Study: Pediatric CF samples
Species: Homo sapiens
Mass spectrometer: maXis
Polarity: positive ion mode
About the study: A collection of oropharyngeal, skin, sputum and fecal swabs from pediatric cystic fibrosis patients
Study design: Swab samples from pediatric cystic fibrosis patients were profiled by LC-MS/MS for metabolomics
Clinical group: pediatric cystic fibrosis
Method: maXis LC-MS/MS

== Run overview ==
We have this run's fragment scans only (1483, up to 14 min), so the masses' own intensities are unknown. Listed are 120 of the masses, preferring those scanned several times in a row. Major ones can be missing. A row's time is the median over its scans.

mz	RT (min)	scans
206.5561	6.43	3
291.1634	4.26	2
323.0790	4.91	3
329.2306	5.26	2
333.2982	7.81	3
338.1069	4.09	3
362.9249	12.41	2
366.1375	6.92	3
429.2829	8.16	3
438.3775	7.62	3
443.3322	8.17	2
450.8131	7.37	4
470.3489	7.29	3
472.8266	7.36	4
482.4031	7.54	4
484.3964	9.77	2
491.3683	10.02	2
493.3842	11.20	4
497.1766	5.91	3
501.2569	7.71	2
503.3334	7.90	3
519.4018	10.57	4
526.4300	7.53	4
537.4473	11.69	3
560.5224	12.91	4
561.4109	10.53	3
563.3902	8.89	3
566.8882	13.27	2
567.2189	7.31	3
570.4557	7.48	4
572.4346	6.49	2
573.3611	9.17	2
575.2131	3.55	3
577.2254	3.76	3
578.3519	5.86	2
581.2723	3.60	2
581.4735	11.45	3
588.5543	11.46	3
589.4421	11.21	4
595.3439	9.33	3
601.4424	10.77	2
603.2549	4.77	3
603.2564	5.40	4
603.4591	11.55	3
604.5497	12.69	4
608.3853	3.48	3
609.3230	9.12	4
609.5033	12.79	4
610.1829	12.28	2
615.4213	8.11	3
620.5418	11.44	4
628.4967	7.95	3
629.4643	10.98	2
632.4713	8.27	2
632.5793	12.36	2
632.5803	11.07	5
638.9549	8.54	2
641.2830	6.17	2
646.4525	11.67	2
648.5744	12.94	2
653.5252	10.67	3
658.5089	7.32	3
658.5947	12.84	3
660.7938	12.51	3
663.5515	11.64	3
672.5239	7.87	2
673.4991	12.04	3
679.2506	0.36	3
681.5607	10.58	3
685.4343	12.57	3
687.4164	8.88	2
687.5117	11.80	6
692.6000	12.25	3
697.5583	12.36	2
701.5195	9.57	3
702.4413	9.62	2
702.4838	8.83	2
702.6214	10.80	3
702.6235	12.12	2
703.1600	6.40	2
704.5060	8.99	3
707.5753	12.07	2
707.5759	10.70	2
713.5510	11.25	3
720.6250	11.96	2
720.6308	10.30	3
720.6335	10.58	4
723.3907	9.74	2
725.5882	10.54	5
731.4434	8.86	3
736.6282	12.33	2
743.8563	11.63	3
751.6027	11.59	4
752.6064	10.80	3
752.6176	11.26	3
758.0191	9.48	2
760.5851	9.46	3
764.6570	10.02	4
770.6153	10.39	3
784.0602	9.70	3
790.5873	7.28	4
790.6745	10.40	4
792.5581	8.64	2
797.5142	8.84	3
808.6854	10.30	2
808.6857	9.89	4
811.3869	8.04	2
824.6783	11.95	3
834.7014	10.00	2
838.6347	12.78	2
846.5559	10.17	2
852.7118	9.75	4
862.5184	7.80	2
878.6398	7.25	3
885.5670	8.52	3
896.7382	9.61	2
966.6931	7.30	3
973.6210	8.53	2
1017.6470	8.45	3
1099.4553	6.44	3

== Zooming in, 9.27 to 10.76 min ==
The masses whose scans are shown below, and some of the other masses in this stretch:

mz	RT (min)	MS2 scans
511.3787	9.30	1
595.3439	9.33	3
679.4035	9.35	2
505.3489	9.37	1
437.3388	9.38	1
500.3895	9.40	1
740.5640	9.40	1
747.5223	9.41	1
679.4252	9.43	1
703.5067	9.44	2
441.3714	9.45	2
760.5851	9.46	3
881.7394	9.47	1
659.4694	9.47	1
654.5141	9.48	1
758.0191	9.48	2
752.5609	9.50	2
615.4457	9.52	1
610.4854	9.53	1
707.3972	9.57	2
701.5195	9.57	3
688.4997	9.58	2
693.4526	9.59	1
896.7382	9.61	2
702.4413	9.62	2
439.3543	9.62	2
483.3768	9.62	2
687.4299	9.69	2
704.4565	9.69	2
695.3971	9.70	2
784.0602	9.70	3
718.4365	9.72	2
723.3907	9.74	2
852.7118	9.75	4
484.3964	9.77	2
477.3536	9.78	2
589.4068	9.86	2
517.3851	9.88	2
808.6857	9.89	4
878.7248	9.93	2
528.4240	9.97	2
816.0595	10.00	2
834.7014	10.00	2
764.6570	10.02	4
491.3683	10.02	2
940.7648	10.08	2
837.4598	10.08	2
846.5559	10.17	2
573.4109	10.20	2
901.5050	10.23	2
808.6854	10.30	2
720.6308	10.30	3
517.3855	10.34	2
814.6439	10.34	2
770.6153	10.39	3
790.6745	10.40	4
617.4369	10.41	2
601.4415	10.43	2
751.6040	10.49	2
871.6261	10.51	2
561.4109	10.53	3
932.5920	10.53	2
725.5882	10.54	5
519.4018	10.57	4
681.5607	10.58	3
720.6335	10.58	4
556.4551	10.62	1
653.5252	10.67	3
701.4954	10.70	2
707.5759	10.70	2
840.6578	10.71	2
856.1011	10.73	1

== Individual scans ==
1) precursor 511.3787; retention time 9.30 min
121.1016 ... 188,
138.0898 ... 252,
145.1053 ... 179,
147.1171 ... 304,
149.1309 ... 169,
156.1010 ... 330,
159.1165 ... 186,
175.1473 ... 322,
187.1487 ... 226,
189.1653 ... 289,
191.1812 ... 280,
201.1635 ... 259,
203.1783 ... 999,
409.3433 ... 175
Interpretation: Tentative composition C33H51O4+. This scan alone may not settle the call.

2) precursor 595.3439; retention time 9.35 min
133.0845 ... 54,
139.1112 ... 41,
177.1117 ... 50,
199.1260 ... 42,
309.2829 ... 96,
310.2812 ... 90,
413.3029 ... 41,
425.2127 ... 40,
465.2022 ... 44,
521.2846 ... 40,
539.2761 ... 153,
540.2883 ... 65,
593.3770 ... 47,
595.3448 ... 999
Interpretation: Not annotated.

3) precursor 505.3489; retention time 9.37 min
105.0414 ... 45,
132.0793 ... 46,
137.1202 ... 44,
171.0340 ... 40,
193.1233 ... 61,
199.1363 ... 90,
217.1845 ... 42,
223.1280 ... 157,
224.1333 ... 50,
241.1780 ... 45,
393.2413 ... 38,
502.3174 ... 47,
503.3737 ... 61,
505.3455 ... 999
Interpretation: Tentative composition C28H50NaO6+. This scan alone may not settle the call.

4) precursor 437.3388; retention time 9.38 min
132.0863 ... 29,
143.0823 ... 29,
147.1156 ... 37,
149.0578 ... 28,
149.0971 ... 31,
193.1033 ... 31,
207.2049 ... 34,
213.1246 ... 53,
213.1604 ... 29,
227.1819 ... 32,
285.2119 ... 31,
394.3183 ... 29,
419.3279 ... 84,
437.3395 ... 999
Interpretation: Tentative composition C30H45O2+.

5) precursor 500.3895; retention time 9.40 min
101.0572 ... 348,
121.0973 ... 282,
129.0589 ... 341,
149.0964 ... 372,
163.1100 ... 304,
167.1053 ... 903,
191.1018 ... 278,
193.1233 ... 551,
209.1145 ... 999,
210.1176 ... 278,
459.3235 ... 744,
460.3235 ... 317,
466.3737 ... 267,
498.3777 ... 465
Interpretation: By mass alone: 149.0964 C10H13O+.

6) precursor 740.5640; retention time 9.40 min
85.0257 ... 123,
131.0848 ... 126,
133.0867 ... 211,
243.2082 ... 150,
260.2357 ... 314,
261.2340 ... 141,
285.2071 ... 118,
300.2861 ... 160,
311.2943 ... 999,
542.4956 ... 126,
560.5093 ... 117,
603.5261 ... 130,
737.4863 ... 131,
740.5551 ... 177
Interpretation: Tentative composition C42H78NO9+. This scan alone may not settle the call. Estimated probability 0.76.
Peaks:
- 131.0848: C10H11+
- 260.2357: C18H30N+
- 285.2071: C19H27NO+•
- 311.2943: C20H39O2+

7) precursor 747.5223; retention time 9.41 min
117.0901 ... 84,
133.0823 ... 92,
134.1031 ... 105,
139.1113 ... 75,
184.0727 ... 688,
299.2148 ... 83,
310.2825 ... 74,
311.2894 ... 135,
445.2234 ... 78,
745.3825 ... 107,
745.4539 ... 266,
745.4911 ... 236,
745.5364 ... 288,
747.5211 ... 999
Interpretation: By mass alone: 139.1113 C9H15O+.

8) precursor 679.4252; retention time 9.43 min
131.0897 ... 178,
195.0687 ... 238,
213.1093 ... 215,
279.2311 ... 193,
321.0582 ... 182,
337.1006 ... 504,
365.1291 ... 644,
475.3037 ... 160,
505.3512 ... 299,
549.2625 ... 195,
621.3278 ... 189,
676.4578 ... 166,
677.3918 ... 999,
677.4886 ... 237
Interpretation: Unassigned.

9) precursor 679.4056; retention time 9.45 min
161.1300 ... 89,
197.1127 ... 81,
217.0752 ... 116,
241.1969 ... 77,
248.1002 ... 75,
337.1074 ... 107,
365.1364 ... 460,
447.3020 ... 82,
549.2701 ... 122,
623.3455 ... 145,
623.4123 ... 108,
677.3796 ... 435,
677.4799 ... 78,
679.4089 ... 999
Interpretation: Losses from the precursor: C4H8 to 623.3455.

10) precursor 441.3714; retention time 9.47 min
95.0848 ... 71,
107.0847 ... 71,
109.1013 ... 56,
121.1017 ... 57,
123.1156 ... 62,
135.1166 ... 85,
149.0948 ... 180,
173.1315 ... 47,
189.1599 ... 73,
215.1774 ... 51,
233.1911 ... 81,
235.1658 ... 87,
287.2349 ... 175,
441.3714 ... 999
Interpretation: Composition C30H49O2+; not identified further. This scan alone may not settle the call. Estimated probability 0.97.
Candidates for C30H48O2 [M+H]+, with the chance of each:
- 11-oxo-alpha-amyrin, CC1CCC2(C)CCC3(C)C(=CC(=O)C4C5(C)CCC(O)C(C)(C)C5CCC43C)C2C1C, p=0.13
- other, p=0.87
Peaks:
- 95.0848: C7H11+
- 107.0847: C8H11+
- 109.1013: C8H13+
- 121.1017: C9H13+
- 123.1156: C9H15+
- 135.1166: C10H15+
- 149.0948: C10H13O+
- 173.1315: C13H17+
- 287.2349: C20H31O+
- 441.3714: precursor

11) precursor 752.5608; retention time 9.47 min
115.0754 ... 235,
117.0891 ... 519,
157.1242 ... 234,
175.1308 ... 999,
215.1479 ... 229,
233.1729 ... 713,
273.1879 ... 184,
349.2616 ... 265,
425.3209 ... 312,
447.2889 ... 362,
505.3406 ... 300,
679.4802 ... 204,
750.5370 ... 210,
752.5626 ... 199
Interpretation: Tentative composition C43H79NO7P+. This scan alone may not settle the call.

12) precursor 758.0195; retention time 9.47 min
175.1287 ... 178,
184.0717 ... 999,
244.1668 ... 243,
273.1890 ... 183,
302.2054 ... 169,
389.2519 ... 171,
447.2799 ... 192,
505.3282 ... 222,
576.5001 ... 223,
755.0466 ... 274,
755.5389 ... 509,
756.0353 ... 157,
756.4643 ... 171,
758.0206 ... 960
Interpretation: No confident match or formula.

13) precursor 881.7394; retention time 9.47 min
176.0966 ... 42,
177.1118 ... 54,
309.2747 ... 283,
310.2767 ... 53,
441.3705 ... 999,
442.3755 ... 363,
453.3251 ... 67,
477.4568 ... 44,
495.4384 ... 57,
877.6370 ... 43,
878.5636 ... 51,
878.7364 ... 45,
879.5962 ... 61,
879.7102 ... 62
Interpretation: Tentative composition C60H97O4+. This scan alone may not settle the call. Estimated probability 0.80.
Peaks:
- 441.3705: C30H49O2+
- 495.4384: C31H59O4+

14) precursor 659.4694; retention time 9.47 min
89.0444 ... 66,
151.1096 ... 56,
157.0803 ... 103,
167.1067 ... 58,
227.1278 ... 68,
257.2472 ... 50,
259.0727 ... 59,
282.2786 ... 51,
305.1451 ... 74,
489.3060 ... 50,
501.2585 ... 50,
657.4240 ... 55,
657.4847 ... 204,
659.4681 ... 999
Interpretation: By mass alone: 167.1067 C10H15O2+.

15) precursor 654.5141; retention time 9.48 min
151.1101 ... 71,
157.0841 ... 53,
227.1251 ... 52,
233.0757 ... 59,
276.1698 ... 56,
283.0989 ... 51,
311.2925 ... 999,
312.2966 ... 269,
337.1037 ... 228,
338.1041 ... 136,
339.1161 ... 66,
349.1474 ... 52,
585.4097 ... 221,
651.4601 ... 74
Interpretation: Tentative composition C34H72NO10+. This scan alone may not settle the call. Estimated probability 0.72.
Candidates for C34H68O10 [M+NH4]+, with the chance of each:
- CCCCCCCCCCCCCCCCCC(=O)OCCOCCOCCOCCOCCOCCOCCOCCO, p=0.24
- other, p=0.76
Peaks:
- 311.2925: C20H39O2+

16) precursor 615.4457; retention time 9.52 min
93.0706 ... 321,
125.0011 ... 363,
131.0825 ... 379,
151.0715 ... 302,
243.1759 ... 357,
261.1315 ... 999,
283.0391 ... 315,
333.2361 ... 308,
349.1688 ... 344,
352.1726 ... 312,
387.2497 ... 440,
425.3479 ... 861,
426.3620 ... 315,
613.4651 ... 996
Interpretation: No confident match or formula.

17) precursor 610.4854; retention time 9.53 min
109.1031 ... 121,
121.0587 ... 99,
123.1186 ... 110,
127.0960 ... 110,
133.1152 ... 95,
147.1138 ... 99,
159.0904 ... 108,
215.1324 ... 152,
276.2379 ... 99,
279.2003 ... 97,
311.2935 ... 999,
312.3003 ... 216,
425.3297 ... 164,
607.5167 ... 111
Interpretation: Tentative composition C32H68NO9+. This scan alone may not settle the call. Estimated probability 0.73.
Candidates for C32H64O9 [M+NH4]+, with the chance of each:
- CCCCCCCCCCCCCCCCCC(=O)OCCOCCOCCOCCOCCOCCOCCO, p=0.36
- other, p=0.64
Peaks:
- 311.2935: C20H39O2+

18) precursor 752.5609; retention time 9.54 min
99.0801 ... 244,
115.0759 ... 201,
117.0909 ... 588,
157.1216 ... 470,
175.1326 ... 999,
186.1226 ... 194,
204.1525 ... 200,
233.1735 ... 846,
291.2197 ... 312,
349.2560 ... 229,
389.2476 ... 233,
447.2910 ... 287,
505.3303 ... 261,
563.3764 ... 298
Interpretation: Tentative composition C43H79NO7P+. This scan alone may not settle the call. Estimated probability 0.69.
Peaks:
- 99.0801: C6H11O+
- 115.0759: C6H11O2+
- 117.0909: C6H13O2+
- 157.1216: C9H17O2+
- 175.1326: C9H19O3+
- 233.1735: C12H25O4+
- 291.2197: C18H29NO2+•
- 389.2476: C27H33O2+
- 505.3303: C29H48NO4P+•

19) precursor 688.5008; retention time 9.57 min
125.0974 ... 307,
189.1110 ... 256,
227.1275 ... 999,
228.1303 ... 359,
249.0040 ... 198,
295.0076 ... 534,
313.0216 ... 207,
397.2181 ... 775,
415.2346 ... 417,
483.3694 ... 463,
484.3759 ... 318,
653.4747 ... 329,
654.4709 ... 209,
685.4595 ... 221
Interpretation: Tentative composition C37H70NO10+. This scan alone may not settle the call.

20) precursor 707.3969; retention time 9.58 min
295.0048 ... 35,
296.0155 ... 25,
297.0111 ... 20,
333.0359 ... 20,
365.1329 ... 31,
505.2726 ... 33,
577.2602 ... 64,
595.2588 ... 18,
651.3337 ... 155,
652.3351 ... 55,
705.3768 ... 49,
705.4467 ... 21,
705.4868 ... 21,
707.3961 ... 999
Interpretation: Losses from the precursor: C4H8 to 651.3337.

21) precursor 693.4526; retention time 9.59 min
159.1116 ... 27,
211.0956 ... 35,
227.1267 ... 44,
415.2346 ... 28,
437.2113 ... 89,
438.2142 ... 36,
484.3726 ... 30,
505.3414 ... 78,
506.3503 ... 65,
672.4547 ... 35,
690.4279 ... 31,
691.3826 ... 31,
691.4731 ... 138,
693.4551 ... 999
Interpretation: Composition C37H66NaO10+; not identified further. This scan alone may not settle the call.

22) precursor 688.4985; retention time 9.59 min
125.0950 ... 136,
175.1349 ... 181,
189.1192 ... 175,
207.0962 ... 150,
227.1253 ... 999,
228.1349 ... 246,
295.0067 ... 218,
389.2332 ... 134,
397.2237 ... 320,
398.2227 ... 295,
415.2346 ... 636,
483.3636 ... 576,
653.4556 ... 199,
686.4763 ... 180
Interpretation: Composition C37H70NO10+; not identified further. This scan alone may not settle the call.

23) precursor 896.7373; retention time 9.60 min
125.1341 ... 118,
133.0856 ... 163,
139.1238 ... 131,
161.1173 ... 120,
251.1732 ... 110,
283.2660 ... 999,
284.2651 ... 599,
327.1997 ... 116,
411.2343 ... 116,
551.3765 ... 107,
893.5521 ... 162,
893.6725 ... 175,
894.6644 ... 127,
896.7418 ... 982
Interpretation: By mass alone: 161.1173 C8H17O3+, 133.0856 C6H13O3+.

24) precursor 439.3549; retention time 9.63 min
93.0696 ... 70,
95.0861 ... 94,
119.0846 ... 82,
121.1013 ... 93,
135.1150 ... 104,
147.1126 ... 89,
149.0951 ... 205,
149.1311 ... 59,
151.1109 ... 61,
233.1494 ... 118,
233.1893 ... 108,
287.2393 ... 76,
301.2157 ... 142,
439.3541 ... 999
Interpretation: Composition C30H47O2+; not identified further.

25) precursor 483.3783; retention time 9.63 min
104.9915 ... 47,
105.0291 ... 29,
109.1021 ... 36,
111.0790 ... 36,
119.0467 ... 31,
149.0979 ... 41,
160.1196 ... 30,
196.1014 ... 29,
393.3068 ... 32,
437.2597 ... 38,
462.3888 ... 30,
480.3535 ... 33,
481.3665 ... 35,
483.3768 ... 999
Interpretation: Tentative composition C30H52NaO3+. This scan alone may not settle the call.

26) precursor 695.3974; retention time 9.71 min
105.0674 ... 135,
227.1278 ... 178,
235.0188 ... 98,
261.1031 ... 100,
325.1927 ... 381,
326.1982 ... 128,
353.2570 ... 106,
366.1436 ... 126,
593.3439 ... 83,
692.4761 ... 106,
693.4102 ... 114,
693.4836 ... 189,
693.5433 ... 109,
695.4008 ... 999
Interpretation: Not annotated.

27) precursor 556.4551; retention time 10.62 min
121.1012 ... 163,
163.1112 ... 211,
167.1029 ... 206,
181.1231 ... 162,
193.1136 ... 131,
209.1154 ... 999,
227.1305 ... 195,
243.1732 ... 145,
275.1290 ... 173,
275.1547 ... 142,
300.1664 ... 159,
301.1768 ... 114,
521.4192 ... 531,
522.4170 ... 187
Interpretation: Losses from the precursor: H2O + NH3 to 521.4192. By mass alone: 121.1012 C9H13+.

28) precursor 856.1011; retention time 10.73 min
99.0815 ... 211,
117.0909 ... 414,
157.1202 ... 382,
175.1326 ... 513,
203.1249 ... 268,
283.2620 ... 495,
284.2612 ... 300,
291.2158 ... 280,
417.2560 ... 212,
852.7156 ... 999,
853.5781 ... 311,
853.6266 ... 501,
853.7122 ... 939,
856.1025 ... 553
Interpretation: By mass alone: 117.0909 C6H13O2+.

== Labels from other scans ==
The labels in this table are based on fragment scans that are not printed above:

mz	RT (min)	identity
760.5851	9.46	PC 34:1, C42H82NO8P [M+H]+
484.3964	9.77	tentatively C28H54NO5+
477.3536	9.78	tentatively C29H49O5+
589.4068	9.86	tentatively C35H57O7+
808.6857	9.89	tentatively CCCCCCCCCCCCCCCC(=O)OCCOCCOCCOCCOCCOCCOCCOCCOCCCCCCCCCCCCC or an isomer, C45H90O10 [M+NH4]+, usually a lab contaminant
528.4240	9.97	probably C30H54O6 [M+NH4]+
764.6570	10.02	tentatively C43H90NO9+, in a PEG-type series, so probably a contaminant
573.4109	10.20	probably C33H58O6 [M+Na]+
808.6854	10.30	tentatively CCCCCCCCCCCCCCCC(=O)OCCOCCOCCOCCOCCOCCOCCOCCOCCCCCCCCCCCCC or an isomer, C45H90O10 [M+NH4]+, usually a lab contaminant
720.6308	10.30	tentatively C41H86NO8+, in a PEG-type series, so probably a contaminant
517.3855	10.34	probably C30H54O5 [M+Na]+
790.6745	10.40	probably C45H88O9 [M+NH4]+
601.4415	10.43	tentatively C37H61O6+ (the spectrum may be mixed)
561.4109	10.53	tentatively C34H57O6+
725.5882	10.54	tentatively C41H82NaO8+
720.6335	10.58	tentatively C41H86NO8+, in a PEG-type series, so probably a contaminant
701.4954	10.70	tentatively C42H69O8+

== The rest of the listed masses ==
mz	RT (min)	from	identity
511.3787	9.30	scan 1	tentatively C33H51O4+
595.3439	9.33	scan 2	unknown
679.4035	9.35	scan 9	unknown
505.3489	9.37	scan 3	tentatively C28H50NaO6+
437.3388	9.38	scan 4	tentatively C30H45O2+
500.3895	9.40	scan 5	unknown
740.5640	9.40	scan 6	tentatively C42H78NO9+
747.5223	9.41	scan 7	unknown
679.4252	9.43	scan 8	unknown
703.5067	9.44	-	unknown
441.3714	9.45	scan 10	probably C30H49O2+
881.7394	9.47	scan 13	tentatively C60H97O4+
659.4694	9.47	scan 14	unknown
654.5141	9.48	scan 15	tentatively C34H72NO10+
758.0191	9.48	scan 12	unknown
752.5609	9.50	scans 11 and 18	tentatively C43H79NO7P+
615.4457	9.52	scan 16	unknown
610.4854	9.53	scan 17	tentatively C32H68NO9+
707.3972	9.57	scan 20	unknown
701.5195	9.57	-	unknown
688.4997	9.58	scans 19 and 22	tentatively C37H70NO10+
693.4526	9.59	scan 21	probably C37H66NaO10+
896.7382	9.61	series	probably a PEG-type polymer or detergent, one of a series with steps of C2H4O
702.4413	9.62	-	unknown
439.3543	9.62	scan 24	probably C30H47O2+
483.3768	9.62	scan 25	tentatively C30H52NaO3+
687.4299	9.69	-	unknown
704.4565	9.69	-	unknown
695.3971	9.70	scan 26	unknown
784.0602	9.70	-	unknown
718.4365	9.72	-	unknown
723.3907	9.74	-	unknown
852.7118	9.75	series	probably a PEG-type polymer or detergent, one of a series with steps of C2H4O
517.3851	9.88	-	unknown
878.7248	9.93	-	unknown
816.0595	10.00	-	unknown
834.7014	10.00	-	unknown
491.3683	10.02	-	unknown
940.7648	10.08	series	probably a PEG-type polymer or detergent, one of a series with steps of C2H4O
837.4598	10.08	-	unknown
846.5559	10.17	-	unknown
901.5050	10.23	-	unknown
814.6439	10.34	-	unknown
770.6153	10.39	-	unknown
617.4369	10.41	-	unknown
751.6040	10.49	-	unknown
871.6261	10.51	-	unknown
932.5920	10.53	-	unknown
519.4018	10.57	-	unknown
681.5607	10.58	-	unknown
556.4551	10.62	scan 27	unknown
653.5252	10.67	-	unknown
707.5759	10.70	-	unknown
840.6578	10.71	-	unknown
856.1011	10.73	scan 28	unknown